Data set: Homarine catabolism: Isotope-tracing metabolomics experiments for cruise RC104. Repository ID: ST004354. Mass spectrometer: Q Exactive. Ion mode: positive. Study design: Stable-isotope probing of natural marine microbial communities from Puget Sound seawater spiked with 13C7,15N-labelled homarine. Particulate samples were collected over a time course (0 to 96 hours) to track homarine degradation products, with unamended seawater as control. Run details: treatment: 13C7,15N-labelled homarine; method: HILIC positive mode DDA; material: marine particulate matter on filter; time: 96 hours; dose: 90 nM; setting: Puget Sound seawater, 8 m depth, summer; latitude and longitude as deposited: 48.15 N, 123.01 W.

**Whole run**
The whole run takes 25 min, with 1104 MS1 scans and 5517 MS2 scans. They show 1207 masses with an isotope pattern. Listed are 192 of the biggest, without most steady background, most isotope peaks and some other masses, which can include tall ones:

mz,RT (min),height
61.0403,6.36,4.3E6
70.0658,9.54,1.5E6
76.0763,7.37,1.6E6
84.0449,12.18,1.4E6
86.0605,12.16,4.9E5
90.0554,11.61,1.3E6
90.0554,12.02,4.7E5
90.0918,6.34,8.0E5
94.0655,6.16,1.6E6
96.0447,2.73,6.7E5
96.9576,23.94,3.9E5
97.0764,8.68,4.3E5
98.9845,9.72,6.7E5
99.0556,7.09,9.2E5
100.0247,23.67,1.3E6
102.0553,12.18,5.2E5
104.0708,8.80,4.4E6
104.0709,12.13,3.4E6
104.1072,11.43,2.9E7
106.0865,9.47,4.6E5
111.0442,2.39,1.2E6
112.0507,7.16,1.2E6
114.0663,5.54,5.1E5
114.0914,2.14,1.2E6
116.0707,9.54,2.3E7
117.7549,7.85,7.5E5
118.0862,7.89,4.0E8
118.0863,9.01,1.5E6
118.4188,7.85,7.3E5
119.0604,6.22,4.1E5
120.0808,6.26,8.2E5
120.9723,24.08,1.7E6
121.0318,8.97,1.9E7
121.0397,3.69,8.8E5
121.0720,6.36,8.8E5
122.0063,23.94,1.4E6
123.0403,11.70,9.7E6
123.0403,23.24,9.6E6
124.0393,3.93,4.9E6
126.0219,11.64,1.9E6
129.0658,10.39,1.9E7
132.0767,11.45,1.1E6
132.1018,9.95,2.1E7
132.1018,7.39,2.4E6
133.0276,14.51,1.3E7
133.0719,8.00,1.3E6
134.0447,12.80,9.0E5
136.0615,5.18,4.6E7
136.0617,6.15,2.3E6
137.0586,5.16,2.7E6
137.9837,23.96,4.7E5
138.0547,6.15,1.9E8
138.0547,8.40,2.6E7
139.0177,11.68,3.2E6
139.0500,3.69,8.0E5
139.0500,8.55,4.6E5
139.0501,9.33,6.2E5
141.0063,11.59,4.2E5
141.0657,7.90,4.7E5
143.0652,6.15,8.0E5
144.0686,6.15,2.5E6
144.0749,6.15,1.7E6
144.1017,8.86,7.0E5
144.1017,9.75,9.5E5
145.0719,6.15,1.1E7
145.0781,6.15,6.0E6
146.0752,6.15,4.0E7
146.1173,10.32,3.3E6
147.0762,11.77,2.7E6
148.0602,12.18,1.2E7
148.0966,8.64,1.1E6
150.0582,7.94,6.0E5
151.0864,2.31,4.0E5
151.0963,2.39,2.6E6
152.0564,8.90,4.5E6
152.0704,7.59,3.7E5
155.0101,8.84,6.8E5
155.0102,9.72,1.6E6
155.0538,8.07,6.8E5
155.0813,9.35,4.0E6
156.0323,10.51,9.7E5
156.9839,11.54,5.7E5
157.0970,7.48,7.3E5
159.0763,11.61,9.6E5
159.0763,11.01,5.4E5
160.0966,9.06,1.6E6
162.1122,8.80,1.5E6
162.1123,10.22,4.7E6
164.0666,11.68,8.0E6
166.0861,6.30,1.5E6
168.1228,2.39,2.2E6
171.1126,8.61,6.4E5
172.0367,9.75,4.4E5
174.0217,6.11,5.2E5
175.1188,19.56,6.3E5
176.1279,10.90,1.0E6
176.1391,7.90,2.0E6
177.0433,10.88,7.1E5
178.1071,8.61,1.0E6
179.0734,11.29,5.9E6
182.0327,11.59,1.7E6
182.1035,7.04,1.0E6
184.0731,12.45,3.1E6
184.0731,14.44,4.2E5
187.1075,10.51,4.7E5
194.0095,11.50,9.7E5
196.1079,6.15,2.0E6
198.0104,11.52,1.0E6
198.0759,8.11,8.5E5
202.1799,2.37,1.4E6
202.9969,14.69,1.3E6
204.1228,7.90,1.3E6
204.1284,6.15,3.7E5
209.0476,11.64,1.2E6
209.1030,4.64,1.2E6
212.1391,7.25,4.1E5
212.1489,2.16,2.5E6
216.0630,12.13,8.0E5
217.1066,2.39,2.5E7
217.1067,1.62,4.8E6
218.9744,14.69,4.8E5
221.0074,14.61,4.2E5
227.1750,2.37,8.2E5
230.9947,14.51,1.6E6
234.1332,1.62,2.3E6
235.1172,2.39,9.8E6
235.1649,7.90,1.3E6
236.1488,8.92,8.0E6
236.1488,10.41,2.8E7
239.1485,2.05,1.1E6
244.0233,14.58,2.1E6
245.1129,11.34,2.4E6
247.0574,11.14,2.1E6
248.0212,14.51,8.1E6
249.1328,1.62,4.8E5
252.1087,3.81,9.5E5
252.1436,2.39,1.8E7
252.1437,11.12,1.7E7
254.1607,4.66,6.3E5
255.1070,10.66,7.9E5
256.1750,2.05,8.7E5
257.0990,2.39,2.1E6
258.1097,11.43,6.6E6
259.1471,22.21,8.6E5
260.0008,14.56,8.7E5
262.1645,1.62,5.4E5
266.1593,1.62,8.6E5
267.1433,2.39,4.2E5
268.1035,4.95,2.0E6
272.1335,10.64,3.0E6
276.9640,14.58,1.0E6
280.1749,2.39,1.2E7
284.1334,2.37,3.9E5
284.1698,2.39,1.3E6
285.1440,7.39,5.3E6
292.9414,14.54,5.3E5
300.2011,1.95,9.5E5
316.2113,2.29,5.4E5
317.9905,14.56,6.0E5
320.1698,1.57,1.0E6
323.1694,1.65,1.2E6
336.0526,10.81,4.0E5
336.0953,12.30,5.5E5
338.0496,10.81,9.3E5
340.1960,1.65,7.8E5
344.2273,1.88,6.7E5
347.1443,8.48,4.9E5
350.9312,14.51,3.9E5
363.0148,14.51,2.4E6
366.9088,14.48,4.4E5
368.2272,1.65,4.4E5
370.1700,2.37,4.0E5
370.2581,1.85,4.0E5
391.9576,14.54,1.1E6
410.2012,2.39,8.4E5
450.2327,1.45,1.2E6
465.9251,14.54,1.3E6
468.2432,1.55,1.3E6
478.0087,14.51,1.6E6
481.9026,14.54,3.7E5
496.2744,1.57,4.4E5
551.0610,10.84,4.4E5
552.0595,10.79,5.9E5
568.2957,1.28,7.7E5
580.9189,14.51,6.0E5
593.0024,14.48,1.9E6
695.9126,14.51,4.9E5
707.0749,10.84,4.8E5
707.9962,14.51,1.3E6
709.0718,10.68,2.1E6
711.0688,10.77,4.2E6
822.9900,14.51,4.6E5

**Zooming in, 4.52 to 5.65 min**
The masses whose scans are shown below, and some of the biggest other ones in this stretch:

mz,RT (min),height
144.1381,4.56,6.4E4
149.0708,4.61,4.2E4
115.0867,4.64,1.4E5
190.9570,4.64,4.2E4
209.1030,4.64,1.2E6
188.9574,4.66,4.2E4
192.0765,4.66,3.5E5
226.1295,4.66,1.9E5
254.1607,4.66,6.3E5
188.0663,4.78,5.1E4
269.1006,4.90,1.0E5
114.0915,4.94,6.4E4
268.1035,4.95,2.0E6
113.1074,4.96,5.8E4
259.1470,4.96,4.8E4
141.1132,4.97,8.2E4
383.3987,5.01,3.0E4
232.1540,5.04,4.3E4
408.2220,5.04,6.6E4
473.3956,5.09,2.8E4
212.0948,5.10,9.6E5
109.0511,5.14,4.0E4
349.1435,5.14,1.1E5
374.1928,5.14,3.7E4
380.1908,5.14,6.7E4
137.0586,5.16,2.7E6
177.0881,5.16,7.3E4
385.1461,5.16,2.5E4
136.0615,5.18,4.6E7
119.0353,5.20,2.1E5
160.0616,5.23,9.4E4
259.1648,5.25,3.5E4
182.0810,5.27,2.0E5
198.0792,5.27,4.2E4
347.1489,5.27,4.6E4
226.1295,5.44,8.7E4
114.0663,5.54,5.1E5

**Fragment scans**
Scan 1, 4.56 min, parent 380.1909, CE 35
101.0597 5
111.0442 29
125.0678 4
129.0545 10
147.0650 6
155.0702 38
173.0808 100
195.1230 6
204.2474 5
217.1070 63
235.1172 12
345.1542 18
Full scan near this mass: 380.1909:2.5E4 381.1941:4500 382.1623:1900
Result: The ion is C16H30NO9+.
Fragment ions:
  m/z 345.1542 C16H25O8+
  m/z 235.1172 C10H19O6+
  m/z 217.1070 C10H17O5+
  m/z 195.1230 C8H19O5+
  m/z 173.0808 C8H13O4+
  m/z 155.0702 C8H11O3+
  m/z 147.0650 C6H11O4+
  m/z 129.0545 C6H9O3+
  m/z 111.0442 C6H7O2+
  m/z 101.0597 C5H9O2+

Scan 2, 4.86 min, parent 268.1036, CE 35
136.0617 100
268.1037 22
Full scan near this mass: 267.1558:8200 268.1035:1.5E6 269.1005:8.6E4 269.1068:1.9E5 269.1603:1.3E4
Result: The ion is C10H14N5O4+. A better scan would help confirm this.
Fragment ions:
  m/z 268.1037 precursor
  m/z 136.0617 C5H6N5+
Ranked candidates for C10H13N5O4 [M+H]+:
  2-(hydroxymethyl)-5-(2-imino-1H-purin-9-yl)oxolane-3,4-diol, N=c1nc2c(c[nH]1)ncn2C1OC(CO)C(O)C1O 11%
  Adenosine, Nc1ncnc2c1ncn2C1OC(CO)C(O)C1O 6%
  2-(6-aminopurin-9-yl)-5-methoxyoxolane-3,4-diol, COC1OC(n2cnc3c(N)ncnc32)C(O)C1O 6%
  Nc1nncc2c1ncn2C1OC(CO)C(O)C1O 3%
  none of these 74%

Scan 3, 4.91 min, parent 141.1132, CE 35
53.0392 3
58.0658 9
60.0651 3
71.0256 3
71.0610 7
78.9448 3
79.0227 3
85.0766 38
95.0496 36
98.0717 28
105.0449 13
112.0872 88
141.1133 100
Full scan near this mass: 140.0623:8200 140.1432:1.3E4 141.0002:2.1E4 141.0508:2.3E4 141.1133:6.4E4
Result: Tentatively Methenamine, C1N2CN3CN1CN(C2)C3 (C6H12N4, [M+H]+).
Fragment ions:
  m/z 141.1133 precursor
  m/z 112.0872 C5H10N3+
  m/z 98.0717 C4H8N3+
  m/z 85.0766 C4H9N2+
  m/z 71.0610 C3H7N2+
  m/z 58.0658 C3H8N+
Ranked candidates for C6H12N4 [M+H]+:
  Methenamine, C1N2CN3CN1CN(C2)C3 62%
  1,3,5,7-tetrazatricyclo[5.1.1.13,5]decane, C1N2CN1CN1CN(C1)C2 16%
  1,2,3,4,5,6,7,8-octahydropyrazino[2,3-b]pyrazine, C1CNC2=C(N1)NCCN2 4%
  none of these 18%

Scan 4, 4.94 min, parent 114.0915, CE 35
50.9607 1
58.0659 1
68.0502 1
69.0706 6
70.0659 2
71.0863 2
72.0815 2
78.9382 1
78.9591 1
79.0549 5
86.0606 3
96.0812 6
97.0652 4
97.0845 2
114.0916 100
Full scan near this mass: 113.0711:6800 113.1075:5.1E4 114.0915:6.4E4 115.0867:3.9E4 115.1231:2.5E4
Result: Tentatively Caprolactam, OC1=NCCCCC1 (C6H11NO, [M+H]+).
Fragment ions:
  m/z 114.0916 precursor
  m/z 97.0652 C6H9O+
  m/z 96.0812 C6H10N+
  m/z 86.0606 C4H8NO+
  m/z 79.0549 C6H7+
  m/z 72.0815 C4H10N+
  m/z 71.0863 C5H11+
  m/z 70.0659 C4H8N+
  m/z 69.0706 C5H9+
  m/z 68.0502 C4H6N+
  m/z 58.0659 C3H8N+
Ranked candidates for C6H11NO [M+H]+:
  Caprolactam, OC1=NCCCCC1 69%
  none of these 31%

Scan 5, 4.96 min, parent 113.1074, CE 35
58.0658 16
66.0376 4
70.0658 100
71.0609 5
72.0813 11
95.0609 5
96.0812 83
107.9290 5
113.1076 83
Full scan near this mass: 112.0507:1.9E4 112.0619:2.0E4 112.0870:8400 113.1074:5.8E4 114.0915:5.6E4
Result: Ion C6H13N2+, likely [M+H]+ of C6H12N2; structure open.
Fragment ions:
  m/z 113.1076 precursor
  m/z 96.0812 C6H10N+
  m/z 72.0813 C4H10N+
  m/z 71.0609 C3H7N2+
  m/z 70.0658 C4H8N+
  m/z 58.0658 C3H8N+

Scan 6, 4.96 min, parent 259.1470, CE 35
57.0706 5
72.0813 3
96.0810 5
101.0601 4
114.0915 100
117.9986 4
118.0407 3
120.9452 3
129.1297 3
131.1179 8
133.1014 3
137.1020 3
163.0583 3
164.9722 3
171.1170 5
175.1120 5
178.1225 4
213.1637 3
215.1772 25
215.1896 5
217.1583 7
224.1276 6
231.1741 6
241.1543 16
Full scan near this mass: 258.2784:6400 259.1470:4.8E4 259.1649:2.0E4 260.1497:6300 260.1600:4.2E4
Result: By mass alone: 171.1170 C13H15+, 131.1179 C6H15N2O+, 114.0915 C6H12NO+, 96.0810 C6H10N+. Formula candidates: C12H23N2O2S+ 0.30.

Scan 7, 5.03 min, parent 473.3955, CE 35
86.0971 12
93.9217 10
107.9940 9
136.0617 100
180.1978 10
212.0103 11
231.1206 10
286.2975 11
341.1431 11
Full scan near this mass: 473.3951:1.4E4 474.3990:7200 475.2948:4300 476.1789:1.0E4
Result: By mass alone: 136.0617 C5H6N5+, 86.0971 C5H12N+. Commonly read as 136.0617 (protonated adenine), though other structures fit. Formula candidates: C27H49N6O+ 0.26.

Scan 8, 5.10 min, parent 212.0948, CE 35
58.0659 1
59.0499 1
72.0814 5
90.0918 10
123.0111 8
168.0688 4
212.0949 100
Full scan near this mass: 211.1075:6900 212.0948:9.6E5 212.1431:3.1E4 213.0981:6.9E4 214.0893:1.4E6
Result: The ion is C7H18NO4S+.
Fragment ions:
  m/z 212.0949 precursor
  m/z 168.0688 C5H14NO3S+
  m/z 123.0111 C3H7O3S+
  m/z 90.0918 C4H12NO+
  m/z 72.0814 C4H10N+
  m/z 59.0499 C3H7O+
  m/z 58.0659 C3H8N+

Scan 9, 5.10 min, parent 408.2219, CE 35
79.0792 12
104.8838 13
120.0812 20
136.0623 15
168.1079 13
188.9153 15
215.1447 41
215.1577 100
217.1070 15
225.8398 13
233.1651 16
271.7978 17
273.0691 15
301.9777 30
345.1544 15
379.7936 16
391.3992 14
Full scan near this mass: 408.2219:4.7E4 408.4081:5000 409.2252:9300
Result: By mass alone: 136.0623 C5H6N5+, 120.0812 C8H10N+. Commonly read as 136.0623 (protonated adenine), 120.0812 (phenylalanine immonium), though other structures fit.

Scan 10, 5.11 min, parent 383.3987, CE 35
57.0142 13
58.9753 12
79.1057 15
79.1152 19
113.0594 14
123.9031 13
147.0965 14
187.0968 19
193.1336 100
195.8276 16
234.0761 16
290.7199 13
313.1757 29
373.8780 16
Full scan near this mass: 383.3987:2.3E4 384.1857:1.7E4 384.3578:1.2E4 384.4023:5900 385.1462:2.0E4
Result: Formula candidates: C24H51N2O+ 0.08.

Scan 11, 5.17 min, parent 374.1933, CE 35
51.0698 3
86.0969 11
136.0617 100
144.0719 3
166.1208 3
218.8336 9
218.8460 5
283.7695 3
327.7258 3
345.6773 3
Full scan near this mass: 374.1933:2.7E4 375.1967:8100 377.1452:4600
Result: By mass alone: 136.0617 C5H6N5+, 86.0969 C5H12N+. Commonly read as 136.0617 (protonated adenine), though other structures fit.

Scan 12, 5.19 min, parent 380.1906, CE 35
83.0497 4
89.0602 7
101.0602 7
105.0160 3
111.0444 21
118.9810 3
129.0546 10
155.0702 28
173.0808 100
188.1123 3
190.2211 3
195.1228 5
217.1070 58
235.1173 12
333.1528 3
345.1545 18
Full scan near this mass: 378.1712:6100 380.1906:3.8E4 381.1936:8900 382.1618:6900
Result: Tentatively O=C(O)CCCCC(=O)OCCOCCOC(=O)CCCCC(=O)O (C16H26O9, [M+NH4]+).
Fragment ions:
  m/z 345.1545 C16H25O8+
  m/z 235.1173 C10H19O6+
  m/z 217.1070 C10H17O5+
  m/z 195.1228 C8H19O5+
  m/z 173.0808 C8H13O4+
  m/z 155.0702 C8H11O3+
  m/z 129.0546 C6H9O3+
  m/z 111.0444 C6H7O2+
  m/z 101.0602 C5H9O2+
  m/z 89.0602 C4H9O2+
Ranked candidates for C16H26O9 [M+NH4]+:
  O=C(O)CCCCC(=O)OCCOCCOC(=O)CCCCC(=O)O 55%
  none of these 45%

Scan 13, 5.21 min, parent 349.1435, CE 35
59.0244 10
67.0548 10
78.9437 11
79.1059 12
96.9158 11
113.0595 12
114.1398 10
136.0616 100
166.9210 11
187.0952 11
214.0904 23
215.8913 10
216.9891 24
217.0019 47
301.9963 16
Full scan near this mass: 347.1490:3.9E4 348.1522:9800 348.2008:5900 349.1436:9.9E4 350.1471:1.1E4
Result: By mass alone: 136.0616 C5H6N5+, 113.0595 C6H9O2+, 67.0548 C5H7+. Commonly read as 136.0616 (protonated adenine), though other structures fit.

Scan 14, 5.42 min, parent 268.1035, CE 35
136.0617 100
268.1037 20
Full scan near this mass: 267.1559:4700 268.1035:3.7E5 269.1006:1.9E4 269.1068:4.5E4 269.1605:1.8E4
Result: The ion is C10H14N5O4+. A better scan would help confirm this.
Fragment ions:
  m/z 268.1037 precursor
  m/z 136.0617 C5H6N5+
Ranked candidates for C10H13N5O4 [M+H]+:
  2-(hydroxymethyl)-5-(2-imino-1H-purin-9-yl)oxolane-3,4-diol, N=c1nc2c(c[nH]1)ncn2C1OC(CO)C(O)C1O 11%
  Adenosine, Nc1ncnc2c1ncn2C1OC(CO)C(O)C1O 6%
  2-(6-aminopurin-9-yl)-5-methoxyoxolane-3,4-diol, COC1OC(n2cnc3c(N)ncnc32)C(O)C1O 5%
  Nc1nncc2c1ncn2C1OC(CO)C(O)C1O 3%
  none of these 75%

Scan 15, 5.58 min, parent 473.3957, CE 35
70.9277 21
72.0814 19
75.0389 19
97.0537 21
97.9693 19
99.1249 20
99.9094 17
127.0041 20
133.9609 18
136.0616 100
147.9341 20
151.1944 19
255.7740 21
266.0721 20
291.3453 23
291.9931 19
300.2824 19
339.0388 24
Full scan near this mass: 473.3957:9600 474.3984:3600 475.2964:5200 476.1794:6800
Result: By mass alone: 136.0616 C5H6N5+, 72.0814 C4H10N+. Commonly read as 136.0616 (protonated adenine), though other structures fit.

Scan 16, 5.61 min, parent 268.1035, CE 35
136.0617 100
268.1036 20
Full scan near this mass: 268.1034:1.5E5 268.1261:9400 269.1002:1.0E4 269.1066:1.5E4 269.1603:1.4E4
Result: Best ion formula, uncertain: C10H14N5O4+.
Fragment ions:
  m/z 268.1036 precursor
  m/z 136.0617 C5H6N5+
Ranked candidates for C10H13N5O4 [M+H]+:
  2-(hydroxymethyl)-5-(2-imino-1H-purin-9-yl)oxolane-3,4-diol, N=c1nc2c(c[nH]1)ncn2C1OC(CO)C(O)C1O 12%
  Adenosine, Nc1ncnc2c1ncn2C1OC(CO)C(O)C1O 7%
  2-(6-aminopurin-9-yl)-5-methoxyoxolane-3,4-diol, COC1OC(n2cnc3c(N)ncnc32)C(O)C1O 6%
  none of these 75%

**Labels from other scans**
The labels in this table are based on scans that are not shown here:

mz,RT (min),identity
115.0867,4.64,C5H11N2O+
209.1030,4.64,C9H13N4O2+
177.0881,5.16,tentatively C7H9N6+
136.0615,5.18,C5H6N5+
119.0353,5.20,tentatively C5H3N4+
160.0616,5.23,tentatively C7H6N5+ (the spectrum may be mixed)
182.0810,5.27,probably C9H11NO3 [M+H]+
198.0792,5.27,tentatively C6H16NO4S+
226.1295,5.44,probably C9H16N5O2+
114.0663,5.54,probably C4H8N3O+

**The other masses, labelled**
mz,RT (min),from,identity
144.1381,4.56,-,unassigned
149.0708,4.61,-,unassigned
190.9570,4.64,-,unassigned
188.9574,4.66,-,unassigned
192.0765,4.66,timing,probably [M+H-NH3]+ of the molecule that gives 209.1030 (C9H12N4O2)
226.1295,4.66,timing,probably [M+NH4]+ of the molecule that gives 209.1030 (C9H12N4O2)
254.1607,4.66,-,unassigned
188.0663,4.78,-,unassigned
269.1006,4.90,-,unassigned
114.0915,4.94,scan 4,"tentatively Caprolactam, C6H11NO [M+H]+, usually a lab contaminant"
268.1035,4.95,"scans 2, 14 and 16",probably C10H14N5O4+
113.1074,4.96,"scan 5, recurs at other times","probably C6H12N2 [M+H]+ (perhaps background, or a peak's tail)"
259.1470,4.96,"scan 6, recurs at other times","unassigned (perhaps background, or a peak's tail)"
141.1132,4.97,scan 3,"tentatively Methenamine, C6H12N4 [M+H]+, usually a lab contaminant"
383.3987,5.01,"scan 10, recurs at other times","unassigned (perhaps background, or a peak's tail)"
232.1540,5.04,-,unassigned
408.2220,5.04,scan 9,unassigned
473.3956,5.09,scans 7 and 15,unassigned
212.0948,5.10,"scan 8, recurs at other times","C7H18NO4S+ (perhaps background, or a peak's tail)"
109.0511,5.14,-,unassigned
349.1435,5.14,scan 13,unassigned
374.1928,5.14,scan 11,unassigned
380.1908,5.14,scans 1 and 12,"tentatively O=C(O)CCCCC(=O)OCCOCCOC(=O)CCCCC(=O)O, C16H26O9 [M+NH4]+, usually a lab contaminant"
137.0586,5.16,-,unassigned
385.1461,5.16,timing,"probably [M+Na]+ of the molecule that gives 380.1908 (tentatively O=C(O)CCCCC(=O)OCCOCCOC(=O)CCCCC(=O)O), usually a lab contaminant"
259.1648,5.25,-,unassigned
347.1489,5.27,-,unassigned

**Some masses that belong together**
- At 4.64 min, 3 masses probably come from one molecule, C9H12N4O2: 209.1030 [M+H]+, 226.1295 [M+NH4]+ and 192.0765 [M+H-NH3]+.
- At 5.14 min, 2 masses probably come from one molecule, tentatively O=C(O)CCCCC(=O)OCCOCCOC(=O)CCCCC(=O)O (C16H26O9), usually a lab contaminant: 380.1908 [M+NH4]+ and 385.1461 [M+Na]+.